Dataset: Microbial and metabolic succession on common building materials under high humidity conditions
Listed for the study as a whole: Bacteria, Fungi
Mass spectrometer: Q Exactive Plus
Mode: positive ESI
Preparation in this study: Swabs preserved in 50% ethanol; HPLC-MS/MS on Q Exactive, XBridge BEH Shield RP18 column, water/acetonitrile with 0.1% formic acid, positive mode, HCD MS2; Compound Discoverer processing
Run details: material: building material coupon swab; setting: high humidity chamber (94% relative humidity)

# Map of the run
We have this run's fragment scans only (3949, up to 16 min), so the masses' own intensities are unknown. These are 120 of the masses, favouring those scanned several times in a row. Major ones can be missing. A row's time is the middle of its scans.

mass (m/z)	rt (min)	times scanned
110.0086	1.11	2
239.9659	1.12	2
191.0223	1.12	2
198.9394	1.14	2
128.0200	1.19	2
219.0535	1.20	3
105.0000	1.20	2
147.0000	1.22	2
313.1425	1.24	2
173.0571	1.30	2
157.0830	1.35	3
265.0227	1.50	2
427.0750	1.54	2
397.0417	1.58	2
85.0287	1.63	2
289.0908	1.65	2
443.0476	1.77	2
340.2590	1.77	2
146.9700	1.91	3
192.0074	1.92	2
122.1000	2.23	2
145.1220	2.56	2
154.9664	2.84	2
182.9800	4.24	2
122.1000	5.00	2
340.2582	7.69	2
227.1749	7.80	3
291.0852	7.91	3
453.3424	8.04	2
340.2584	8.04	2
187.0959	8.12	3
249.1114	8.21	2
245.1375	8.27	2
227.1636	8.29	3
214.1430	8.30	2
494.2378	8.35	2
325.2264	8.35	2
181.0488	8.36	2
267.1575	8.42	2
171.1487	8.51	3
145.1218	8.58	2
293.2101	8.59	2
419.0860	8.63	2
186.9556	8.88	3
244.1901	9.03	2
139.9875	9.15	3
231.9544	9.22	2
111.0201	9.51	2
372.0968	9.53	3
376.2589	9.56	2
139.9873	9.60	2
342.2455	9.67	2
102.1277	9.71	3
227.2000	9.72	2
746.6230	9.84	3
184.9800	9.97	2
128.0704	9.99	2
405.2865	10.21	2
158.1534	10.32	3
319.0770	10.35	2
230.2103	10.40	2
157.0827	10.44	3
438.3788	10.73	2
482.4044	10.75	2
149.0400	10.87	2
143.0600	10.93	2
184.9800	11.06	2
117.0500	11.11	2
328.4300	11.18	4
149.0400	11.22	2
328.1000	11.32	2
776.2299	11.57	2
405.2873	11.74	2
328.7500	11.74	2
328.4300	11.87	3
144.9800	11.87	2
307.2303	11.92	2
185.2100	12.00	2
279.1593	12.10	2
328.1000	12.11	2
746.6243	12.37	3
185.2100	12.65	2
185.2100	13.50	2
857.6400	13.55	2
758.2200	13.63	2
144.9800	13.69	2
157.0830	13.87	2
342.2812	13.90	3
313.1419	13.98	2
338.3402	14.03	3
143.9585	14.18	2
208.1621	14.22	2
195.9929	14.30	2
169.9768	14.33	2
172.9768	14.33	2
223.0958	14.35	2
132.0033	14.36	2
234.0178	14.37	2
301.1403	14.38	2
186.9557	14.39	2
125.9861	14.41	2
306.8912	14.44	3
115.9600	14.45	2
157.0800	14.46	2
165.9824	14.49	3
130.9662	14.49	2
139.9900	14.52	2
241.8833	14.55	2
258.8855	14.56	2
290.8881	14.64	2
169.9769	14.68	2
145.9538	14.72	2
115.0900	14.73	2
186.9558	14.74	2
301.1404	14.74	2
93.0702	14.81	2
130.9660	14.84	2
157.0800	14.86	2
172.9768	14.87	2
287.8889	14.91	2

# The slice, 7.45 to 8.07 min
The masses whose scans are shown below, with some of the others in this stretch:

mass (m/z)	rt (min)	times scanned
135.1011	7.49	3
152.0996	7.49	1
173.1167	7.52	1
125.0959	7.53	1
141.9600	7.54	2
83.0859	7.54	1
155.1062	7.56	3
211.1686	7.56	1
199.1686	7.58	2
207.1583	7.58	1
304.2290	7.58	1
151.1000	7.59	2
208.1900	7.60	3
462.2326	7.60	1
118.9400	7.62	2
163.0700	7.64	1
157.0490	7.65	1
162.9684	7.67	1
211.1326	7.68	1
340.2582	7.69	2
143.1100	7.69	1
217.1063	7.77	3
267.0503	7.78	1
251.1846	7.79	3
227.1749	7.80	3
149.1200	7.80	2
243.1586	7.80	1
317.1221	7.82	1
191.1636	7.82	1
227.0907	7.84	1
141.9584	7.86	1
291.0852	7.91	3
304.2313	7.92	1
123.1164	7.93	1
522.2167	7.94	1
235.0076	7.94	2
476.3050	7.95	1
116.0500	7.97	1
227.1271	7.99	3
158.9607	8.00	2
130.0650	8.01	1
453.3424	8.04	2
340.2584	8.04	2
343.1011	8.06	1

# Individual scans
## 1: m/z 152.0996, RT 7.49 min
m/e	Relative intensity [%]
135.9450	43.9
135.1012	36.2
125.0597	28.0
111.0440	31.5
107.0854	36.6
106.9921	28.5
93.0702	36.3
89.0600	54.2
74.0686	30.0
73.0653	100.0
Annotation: Best ion formula, uncertain: C6H15O4+. The selected precursor is its M+1 isotope peak.

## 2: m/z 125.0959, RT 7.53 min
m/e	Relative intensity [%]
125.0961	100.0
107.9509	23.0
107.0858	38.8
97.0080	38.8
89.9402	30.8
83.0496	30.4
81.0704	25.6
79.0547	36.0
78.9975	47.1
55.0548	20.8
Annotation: Composition C8H13O+; not identified further. A better scan would help confirm this.
Possible structures for C8H12O [M+H]+ (probability): 2,3-Dimethyl-2-cyclohexen-1-one, CC1=C(C)C(=O)CCC1 (0.13); 3-methyl-2-methylidenecyclohexan-1-one, C=C1C(=O)CCCC1C (0.09); 1-methylbicyclo[4.1.0]heptan-3-one, CC12CC(=O)CCC1C2 (0.09); something else (0.69)
Annotated peaks: m/z 55.0548 C4H7+; m/z 79.0547 C6H7+; m/z 81.0704 C6H9+; m/z 83.0496 C5H7O+; m/z 107.0858 C8H11+; m/z 125.0961 C8H13O+ (precursor)

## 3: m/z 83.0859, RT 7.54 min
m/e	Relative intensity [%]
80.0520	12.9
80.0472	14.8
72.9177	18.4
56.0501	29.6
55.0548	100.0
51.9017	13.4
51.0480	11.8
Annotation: Composition C6H11+; not identified further. A better scan would help confirm this.

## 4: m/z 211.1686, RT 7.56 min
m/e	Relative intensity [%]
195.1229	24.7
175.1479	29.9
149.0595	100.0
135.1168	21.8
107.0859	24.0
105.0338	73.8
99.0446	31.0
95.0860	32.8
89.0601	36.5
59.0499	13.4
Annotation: Ion C13H23O2+, likely [M+H]+ of C13H22O2; structure open.
Annotated peaks: m/z 59.0499 C3H7O+; m/z 95.0860 C7H11+; m/z 99.0446 C5H7O2+; m/z 107.0859 C8H11+; m/z 135.1168 C10H15+; m/z 175.1479 C13H19+

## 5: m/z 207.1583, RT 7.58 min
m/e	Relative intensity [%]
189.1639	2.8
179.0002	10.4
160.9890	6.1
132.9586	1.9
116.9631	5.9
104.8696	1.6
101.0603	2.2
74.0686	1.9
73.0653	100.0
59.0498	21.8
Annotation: Ion C10H23O4+, likely [M+H]+ of C10H22O4; structure open. A better scan would help confirm this.
Possible structures for C10H22O4 [M+H]+ (probability): COCC(C)OCC(C)OCC(C)O (0.31); 2-[2-(2-methoxypropoxy)propoxy]propan-1-ol, COC(C)COC(C)COC(C)CO (0.04); 1-[2-(2-methoxypropoxy)propoxy]propan-2-ol, COC(C)COC(C)COCC(C)O (0.03); something else (0.62)
Annotated peaks: m/z 59.0498 C3H7O+; m/z 73.0653 C4H9O+

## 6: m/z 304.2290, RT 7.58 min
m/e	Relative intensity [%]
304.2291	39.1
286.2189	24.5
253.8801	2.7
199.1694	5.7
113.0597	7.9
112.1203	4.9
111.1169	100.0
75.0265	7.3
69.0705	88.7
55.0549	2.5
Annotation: Neutral losses: H2O to 286.2189. Candidate ion formulas, none certain: C16H34NO2S+, score 0.61. Top candidate: [M+H]+ of C16H33NO2S. Assuming C16H34NO2S+: fragment formulas: 286.2189 C16H32NOS+, 199.1694 C12H23O2+, 113.0597 C6H9O2+, 111.1169 C8H15+, 75.0265 C3H7S+, 69.0705 C5H9+.

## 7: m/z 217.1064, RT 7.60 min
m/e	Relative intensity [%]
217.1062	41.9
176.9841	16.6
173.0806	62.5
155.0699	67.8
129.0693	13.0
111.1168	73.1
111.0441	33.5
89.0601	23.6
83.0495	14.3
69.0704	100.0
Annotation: Ion C10H17O5+, likely [M+H]+ of C10H16O5; structure open.
Annotated peaks: m/z 69.0704 C5H9+; m/z 83.0495 C5H7O+; m/z 89.0601 C4H9O2+; m/z 111.0441 C6H7O2+; m/z 111.1168 C8H15+; m/z 155.0699 C8H11O3+; m/z 173.0806 C8H13O4+; m/z 217.1062 C10H17O5+ (precursor)

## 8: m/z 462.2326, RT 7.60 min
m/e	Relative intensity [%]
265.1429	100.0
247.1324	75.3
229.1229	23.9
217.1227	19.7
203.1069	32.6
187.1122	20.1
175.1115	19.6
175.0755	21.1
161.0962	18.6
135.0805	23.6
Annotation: Ion C21H36NO10+, likely [M+NH4]+ of C21H32O10; structure open. Class: Prenol lipids.
Possible structures for C21H32O10 [M+NH4]+ (probability): dihydrophaseic acid 4-O-glucoside, CC(C=CC1(O)C2(C)COC1(C)CC(OC1OC(CO)C(O)C(O)C1O)C2)=CC(=O)O (0.13); CC1C2(OC3OC(CO)C(O)C(O)C3O)CC34CC(=O)OC3(CC(O)C4C)C1(C)CO2 (0.05); something else (0.82)
Annotated peaks: m/z 135.0805 C9H11O+; m/z 161.0962 C11H13O+; m/z 175.0755 C11H11O2+; m/z 175.1115 C12H15O+; m/z 187.1122 C13H15O+; m/z 203.1069 C13H15O2+; m/z 217.1227 C14H17O2+; m/z 229.1229 C15H17O2+; m/z 247.1324 C15H19O3+; m/z 265.1429 C15H21O4+

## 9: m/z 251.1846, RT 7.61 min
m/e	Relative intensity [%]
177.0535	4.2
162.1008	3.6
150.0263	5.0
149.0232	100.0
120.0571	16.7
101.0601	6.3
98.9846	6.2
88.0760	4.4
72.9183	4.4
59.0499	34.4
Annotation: Best ion formula, uncertain: C12H27O5+. A better scan would help confirm this. Some main peaks are unassigned, so the spectrum may be mixed.

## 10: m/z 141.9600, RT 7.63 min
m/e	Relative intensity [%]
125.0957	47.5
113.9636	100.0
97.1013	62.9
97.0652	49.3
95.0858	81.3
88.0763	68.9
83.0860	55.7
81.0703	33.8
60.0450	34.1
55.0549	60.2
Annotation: No annotation.

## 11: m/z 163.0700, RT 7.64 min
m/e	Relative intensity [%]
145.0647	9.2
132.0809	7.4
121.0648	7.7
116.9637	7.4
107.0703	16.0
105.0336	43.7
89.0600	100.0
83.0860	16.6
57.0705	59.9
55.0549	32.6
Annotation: By mass alone: 107.0703 C4H11O3+, 89.0600 C4H9O2+. Possible markers: 89.0600 (polyethylene glycol unit).

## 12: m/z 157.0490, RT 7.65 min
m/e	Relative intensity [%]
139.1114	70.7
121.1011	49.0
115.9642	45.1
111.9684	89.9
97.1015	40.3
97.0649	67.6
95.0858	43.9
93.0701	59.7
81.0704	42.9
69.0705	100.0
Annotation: Best ion formula, uncertain: C7H9O4+. A better scan would help confirm this. Some main peaks are unassigned, so the spectrum may be mixed.

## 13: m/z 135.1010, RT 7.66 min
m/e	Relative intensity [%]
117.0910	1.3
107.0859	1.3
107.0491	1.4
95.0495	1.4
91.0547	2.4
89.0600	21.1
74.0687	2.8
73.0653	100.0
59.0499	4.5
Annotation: Likely 2-(2-Ethoxyethoxy)ethanol, CCOCCOCCO (C6H14O3, [M+H]+).
Possible structures for C6H14O3 [M+H]+ (probability): 2-(2-Ethoxyethoxy)ethanol, CCOCCOCCO (0.80); something else (0.20)
Annotated peaks: m/z 59.0499 C3H7O+; m/z 73.0653 C4H9O+ (*CCOCC); m/z 89.0600 C4H9O2+

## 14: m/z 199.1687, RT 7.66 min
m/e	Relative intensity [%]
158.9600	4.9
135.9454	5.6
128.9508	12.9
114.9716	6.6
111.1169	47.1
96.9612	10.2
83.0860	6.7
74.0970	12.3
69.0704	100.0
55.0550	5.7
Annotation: Ion C12H23O2+, likely [M+H]+ of C12H22O2; structure open.
Annotated peaks: m/z 55.0550 C4H7+; m/z 69.0704 C5H9+; m/z 83.0860 C6H11+; m/z 111.1169 C8H15+

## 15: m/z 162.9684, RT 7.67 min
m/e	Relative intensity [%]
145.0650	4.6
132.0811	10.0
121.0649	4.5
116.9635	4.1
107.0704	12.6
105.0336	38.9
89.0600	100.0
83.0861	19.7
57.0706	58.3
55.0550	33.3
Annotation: Not annotated.

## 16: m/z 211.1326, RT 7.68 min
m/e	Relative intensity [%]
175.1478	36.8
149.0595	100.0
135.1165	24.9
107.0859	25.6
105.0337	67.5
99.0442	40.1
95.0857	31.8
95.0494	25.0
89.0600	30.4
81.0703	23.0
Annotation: Ion C12H19O3+, likely [M+H]+ of C12H18O3; structure open.
Annotated peaks: m/z 81.0703 C6H9+; m/z 95.0494 C6H7O+; m/z 95.0857 C7H11+; m/z 99.0442 C5H7O2+; m/z 105.0337 C7H5O+; m/z 107.0859 C8H11+; m/z 135.1165 C10H15+; m/z 149.0595 C9H9O2+

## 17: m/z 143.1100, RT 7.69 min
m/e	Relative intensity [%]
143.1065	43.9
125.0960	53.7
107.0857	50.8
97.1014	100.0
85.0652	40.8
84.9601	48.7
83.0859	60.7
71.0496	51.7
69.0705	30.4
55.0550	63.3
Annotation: Not annotated.

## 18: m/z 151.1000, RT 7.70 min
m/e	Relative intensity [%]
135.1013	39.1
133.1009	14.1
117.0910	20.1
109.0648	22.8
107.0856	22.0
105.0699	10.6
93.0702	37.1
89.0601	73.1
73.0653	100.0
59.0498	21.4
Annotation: By mass alone: 107.0856 C8H11+, 105.0699 C8H9+, 93.0702 C7H9+.

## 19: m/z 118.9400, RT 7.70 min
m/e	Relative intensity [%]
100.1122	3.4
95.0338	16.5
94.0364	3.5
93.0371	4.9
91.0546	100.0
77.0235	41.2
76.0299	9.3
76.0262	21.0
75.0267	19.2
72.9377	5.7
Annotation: No annotation.

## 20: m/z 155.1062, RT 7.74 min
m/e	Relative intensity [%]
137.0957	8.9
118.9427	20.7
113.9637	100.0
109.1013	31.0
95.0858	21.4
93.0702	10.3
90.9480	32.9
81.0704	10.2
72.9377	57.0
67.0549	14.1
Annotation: Ion C9H15O2+, likely [M+H]+ of C9H14O2; structure open. Some main peaks are unassigned, so the spectrum may be mixed.

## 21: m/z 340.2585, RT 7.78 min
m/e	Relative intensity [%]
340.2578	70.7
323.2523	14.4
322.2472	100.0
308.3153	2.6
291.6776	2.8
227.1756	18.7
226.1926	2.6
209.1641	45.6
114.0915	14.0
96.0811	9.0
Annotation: Likely O=C1CCCCCNC(=O)CCCCCNC(=O)CCCCCN1 (C18H33N3O3, [M+H]+).
Possible structures for C18H33N3O3 [M+H]+ (probability): O=C1CCCCCNC(=O)CCCCCNC(=O)CCCCCN1 (0.75); something else (0.25)
Annotated peaks: m/z 96.0811 C6H10N+; m/z 114.0915 C6H12NO+; m/z 209.1641 C12H21N2O+; m/z 227.1756 C12H23N2O2+; m/z 322.2472 C18H32N3O2+; m/z 340.2578 C18H34N3O3+ (precursor)

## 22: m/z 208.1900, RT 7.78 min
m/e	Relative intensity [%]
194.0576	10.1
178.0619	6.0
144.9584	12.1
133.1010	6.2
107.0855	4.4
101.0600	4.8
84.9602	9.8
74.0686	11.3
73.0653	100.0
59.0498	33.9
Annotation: Ion C10H26NO3+, likely [M+NH4]+ of C10H22O3; structure open. Class: Organooxygen compounds.
Annotated peaks: m/z 59.0498 C3H7O+; m/z 73.0653 C4H9O+; m/z 101.0600 C5H9O2+; m/z 107.0855 C8H11+

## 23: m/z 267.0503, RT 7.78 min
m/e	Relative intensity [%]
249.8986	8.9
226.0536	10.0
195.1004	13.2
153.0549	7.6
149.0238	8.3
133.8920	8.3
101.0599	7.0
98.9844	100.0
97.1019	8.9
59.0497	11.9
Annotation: By mass alone: 59.0497 C3H7O+.

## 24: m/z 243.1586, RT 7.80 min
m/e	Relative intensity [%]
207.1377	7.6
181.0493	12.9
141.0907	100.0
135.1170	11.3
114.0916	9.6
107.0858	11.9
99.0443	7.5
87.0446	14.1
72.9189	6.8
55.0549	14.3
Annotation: Ion C13H23O4+, likely [M+H]+ of C13H22O4; structure open.
Annotated peaks: m/z 55.0549 C4H7+; m/z 87.0446 C4H7O2+; m/z 99.0443 C5H7O2+; m/z 107.0858 C8H11+; m/z 135.1170 C10H15+; m/z 141.0907 C8H13O2+; m/z 207.1377 C13H19O2+

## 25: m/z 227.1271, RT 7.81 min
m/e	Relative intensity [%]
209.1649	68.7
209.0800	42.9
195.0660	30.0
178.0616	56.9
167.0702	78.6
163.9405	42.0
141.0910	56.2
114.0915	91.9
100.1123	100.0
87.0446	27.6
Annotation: Best ion formula, uncertain: C12H19O4+.

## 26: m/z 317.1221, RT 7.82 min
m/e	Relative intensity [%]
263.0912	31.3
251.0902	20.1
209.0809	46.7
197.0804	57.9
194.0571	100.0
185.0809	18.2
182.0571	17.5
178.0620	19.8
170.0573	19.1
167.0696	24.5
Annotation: Ion C14H21O8+, likely [M+H]+ of C14H20O8; structure open.
Annotated peaks: m/z 167.0696 C9H11O3+; m/z 170.0573 C8H10O4+•; m/z 178.0620 C10H10O3+•; m/z 182.0571 C9H10O4+•; m/z 185.0809 C9H13O4+; m/z 194.0571 C10H10O4+•; m/z 197.0804 C10H13O4+; m/z 209.0809 C11H13O4+; m/z 251.0902 C13H15O5+; m/z 263.0912 C14H15O5+

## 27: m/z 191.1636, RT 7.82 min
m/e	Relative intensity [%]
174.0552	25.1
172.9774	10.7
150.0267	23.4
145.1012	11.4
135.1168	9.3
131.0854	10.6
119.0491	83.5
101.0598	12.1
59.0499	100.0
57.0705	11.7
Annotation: Best ion formula, uncertain: C10H23O3+. Some main peaks are unassigned, so the spectrum may be mixed.

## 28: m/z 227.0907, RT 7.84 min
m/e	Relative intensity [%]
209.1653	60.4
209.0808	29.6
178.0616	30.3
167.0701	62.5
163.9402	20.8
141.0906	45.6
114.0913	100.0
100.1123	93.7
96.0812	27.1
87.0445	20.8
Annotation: Best ion formula, uncertain: C11H15O5+.

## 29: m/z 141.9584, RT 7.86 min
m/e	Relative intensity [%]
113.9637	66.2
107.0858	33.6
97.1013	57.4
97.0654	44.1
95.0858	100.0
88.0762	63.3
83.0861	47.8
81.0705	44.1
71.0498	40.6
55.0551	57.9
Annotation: Neutral losses: CO to 113.9637.

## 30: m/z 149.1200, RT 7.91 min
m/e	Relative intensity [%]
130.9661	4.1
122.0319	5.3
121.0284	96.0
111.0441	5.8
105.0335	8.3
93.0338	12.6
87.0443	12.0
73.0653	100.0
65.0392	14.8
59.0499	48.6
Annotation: Unknown.

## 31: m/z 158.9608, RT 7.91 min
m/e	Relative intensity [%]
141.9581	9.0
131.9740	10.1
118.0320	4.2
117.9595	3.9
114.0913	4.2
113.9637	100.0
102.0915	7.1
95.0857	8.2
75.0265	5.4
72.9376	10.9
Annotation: Reads as inorganic or metal-containing ion.

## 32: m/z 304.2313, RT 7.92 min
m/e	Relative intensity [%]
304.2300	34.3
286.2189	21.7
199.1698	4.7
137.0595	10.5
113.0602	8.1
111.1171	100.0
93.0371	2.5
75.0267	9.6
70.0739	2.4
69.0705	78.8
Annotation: By mass alone: 111.1171 C8H15+, 69.0705 C5H9+. Candidate ion formulas, none certain: C16H34NO2S+, score 0.15.

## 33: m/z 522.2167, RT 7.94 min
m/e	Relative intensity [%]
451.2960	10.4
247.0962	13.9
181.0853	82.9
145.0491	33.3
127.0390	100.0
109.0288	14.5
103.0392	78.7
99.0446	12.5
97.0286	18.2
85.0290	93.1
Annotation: Ion C22H36NO13+, likely [M+NH4]+ of C22H32O13; structure open.
Annotated peaks: m/z 85.0290 C4H5O2+; m/z 97.0286 C5H5O2+; m/z 99.0446 C5H7O2+; m/z 103.0392 C4H7O3+; m/z 109.0288 C6H5O2+; m/z 127.0390 C6H7O3+; m/z 145.0491 C6H9O4+; m/z 181.0853 C10H13O3+; m/z 247.0962 C14H15O4+

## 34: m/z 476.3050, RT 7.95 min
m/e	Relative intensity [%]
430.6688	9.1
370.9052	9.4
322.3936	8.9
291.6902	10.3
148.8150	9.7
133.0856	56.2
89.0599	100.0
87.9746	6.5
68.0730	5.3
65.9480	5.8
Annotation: Likely decaethylene glycol, OCCOCCOCCOCCOCCOCCOCCOCCOCCOCCO (C20H42O11, [M+NH4]+).
Possible structures for C20H42O11 [M+NH4]+ (probability): decaethylene glycol, OCCOCCOCCOCCOCCOCCOCCOCCOCCOCCO (0.85); COC(COCCOCCOCCOCCOCCOCCOCCOCCO)OC (0.04); something else (0.11)
Annotated peaks: m/z 89.0599 C4H9O2+ (*CCOCCO); m/z 133.0856 C6H13O3+ (*CCOCCOCCO)

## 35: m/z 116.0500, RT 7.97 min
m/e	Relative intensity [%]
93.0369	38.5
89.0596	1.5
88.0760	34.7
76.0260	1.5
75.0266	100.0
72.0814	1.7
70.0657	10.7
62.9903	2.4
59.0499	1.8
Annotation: Unknown.

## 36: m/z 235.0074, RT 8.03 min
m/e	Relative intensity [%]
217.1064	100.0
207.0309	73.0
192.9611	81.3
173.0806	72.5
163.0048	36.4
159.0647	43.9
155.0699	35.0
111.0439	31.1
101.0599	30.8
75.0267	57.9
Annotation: Neutral losses: C3H6 to 192.9611.

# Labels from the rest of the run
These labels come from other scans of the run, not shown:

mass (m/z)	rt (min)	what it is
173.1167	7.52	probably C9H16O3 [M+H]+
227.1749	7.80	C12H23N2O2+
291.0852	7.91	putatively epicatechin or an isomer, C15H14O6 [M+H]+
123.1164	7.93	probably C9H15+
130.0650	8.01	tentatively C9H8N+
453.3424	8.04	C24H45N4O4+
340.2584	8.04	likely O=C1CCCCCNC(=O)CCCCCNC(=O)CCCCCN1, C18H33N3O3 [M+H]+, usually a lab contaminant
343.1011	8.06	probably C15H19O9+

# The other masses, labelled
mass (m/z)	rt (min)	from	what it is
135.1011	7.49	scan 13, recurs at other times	likely 2-(2-Ethoxyethoxy)ethanol, C6H14O3 [M+H]+, usually a lab contaminant (perhaps background, or a peak's tail)
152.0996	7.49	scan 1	perhaps an isotope peak of C6H15O4+
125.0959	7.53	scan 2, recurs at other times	probably C8H13O+ (perhaps background, or a peak's tail)
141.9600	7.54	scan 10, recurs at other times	unassigned (perhaps background, or a peak's tail)
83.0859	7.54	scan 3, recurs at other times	probably C6H11+ (perhaps background, or a peak's tail)
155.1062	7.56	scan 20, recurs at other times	probably C9H14O2 [M+H]+ (the spectrum may be mixed) (perhaps background, or a peak's tail)
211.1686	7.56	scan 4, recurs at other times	probably C13H22O2 [M+H]+ (perhaps background, or a peak's tail)
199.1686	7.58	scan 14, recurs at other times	probably C12H22O2 [M+H]+ (perhaps background, or a peak's tail)
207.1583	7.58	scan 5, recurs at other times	probably C10H22O4 [M+H]+ (perhaps background, or a peak's tail)
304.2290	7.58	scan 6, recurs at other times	unassigned (perhaps background, or a peak's tail)
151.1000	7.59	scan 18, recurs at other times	unassigned (perhaps background, or a peak's tail)
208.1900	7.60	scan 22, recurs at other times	probably C10H22O3 [M+NH4]+ (perhaps background, or a peak's tail)
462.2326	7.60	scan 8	probably C21H32O10 [M+NH4]+
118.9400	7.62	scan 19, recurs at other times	unassigned (perhaps background, or a peak's tail)
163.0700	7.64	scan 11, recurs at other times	unassigned (perhaps background, or a peak's tail)
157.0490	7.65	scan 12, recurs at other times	tentatively C7H9O4+ (the spectrum may be mixed) (perhaps background, or a peak's tail)
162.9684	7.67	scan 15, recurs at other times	unassigned (perhaps background, or a peak's tail)
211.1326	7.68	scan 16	probably C12H18O3 [M+H]+
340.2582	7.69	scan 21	likely O=C1CCCCCNC(=O)CCCCCNC(=O)CCCCCN1, C18H33N3O3 [M+H]+, usually a lab contaminant
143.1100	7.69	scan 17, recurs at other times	unassigned (perhaps background, or a peak's tail)
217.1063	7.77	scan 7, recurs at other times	probably C10H16O5 [M+H]+ (perhaps background, or a peak's tail)
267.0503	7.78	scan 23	unassigned
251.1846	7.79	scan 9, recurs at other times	tentatively C12H27O5+ (the spectrum may be mixed) (perhaps background, or a peak's tail)
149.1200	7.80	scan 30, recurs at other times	unassigned (perhaps background, or a peak's tail)
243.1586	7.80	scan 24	probably C13H22O4 [M+H]+
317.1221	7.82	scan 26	probably C14H20O8 [M+H]+
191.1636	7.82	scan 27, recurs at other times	tentatively C10H23O3+ (the spectrum may be mixed) (perhaps background, or a peak's tail)
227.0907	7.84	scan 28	tentatively C11H15O5+
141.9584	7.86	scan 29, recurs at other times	unassigned (perhaps background, or a peak's tail)
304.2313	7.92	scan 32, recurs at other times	unassigned (perhaps background, or a peak's tail)
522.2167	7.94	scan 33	probably C22H32O13 [M+NH4]+
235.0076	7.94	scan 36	unassigned
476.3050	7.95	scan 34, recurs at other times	likely decaethylene glycol, C20H42O11 [M+NH4]+, usually a lab contaminant (perhaps background, or a peak's tail)
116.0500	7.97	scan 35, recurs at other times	unassigned (perhaps background, or a peak's tail)
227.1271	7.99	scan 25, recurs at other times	tentatively C12H19O4+ (perhaps background, or a peak's tail)
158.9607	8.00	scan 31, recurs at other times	probably an inorganic or metal-containing ion (perhaps background, or a peak's tail)